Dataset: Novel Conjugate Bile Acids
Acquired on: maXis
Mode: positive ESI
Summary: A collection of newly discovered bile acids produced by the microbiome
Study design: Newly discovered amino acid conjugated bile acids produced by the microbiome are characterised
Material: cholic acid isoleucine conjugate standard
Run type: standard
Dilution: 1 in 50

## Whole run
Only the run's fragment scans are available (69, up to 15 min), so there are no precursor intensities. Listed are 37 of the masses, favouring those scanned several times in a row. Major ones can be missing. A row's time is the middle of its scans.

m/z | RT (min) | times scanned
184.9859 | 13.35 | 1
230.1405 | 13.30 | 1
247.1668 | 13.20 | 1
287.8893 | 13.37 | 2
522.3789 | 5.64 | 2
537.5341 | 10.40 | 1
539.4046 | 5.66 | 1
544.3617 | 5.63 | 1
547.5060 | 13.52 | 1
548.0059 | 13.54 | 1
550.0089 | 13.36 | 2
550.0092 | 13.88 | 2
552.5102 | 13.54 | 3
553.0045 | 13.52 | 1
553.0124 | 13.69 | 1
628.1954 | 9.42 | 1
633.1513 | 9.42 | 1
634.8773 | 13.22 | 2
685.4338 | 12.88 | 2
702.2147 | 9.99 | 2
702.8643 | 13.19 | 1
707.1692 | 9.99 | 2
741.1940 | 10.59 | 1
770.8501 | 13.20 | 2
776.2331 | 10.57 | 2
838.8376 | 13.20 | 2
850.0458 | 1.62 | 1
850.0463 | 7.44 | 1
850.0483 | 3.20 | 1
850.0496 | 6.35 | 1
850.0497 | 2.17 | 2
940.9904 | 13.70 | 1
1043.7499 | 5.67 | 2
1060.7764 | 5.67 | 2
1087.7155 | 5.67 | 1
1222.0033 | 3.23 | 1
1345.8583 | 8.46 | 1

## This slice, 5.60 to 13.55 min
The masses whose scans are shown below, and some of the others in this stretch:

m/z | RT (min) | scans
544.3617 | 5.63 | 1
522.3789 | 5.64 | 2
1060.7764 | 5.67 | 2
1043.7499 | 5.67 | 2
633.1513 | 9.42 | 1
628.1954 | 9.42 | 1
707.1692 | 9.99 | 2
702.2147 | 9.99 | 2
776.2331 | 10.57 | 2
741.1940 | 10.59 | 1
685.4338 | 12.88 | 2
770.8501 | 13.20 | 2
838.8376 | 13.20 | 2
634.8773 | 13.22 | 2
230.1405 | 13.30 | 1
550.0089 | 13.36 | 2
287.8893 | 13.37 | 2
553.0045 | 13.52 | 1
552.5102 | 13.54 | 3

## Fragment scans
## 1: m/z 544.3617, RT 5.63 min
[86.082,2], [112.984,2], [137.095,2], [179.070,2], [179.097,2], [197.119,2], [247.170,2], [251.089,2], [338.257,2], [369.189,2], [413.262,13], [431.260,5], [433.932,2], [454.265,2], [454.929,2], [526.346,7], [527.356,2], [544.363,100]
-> Tentative composition C30H51NNaO6+.

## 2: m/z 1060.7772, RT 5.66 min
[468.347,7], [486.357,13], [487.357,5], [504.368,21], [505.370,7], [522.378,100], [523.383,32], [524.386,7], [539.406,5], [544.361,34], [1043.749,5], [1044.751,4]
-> Composition C60H106N3O12+; not identified further. This ion alone may not settle the call. Some main peaks are unassigned, so the spectrum may be mixed.

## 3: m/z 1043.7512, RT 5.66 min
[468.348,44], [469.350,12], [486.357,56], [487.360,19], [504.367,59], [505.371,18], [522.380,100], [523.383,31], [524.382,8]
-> Composition C60H103N2O12+; not identified further.

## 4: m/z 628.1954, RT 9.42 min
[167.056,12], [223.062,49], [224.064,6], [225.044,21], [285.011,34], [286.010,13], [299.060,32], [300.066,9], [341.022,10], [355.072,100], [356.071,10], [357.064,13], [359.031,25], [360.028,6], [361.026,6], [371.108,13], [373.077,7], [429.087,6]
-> Reads as siloxane background ion. Estimated probability 0.95.

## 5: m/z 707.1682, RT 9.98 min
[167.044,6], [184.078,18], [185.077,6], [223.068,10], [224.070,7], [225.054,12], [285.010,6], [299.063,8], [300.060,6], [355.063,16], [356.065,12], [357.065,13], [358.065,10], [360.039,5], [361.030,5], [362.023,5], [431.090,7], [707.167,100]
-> Unassigned.

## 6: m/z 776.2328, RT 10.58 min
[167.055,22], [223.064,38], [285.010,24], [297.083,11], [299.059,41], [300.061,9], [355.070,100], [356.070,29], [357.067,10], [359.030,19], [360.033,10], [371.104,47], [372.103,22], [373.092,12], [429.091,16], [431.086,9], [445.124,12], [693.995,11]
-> Reads as siloxane background ion. Estimated probability 0.95.

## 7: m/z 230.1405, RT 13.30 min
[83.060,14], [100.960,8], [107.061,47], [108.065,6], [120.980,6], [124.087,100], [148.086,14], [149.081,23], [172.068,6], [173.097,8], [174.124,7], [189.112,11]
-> Tentative composition C12H16N5+. This spectrum alone may not be enough to confirm it. Estimated probability 0.68.

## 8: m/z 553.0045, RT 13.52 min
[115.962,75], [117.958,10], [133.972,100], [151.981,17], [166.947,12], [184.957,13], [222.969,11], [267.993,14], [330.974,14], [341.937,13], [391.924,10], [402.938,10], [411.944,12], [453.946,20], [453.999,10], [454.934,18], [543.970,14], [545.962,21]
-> Reads as inorganic or metal-containing ion. Estimated probability 0.65.

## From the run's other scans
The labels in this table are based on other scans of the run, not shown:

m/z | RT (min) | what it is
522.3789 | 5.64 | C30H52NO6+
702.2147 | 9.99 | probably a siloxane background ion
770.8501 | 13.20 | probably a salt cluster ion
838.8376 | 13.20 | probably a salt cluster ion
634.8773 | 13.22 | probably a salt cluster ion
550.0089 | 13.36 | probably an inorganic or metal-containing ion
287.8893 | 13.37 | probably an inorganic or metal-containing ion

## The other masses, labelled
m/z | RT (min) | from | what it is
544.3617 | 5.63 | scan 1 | tentatively C30H51NNaO6+
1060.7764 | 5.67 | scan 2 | probably C60H106N3O12+ (the spectrum may be mixed)
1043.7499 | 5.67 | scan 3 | probably C60H103N2O12+
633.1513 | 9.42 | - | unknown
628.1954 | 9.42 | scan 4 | probably a siloxane background ion
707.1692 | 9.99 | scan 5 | unknown
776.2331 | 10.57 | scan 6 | probably a siloxane background ion
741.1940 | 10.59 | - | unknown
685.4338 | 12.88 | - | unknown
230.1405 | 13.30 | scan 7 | tentatively C12H16N5+
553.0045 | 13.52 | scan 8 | probably an inorganic or metal-containing ion
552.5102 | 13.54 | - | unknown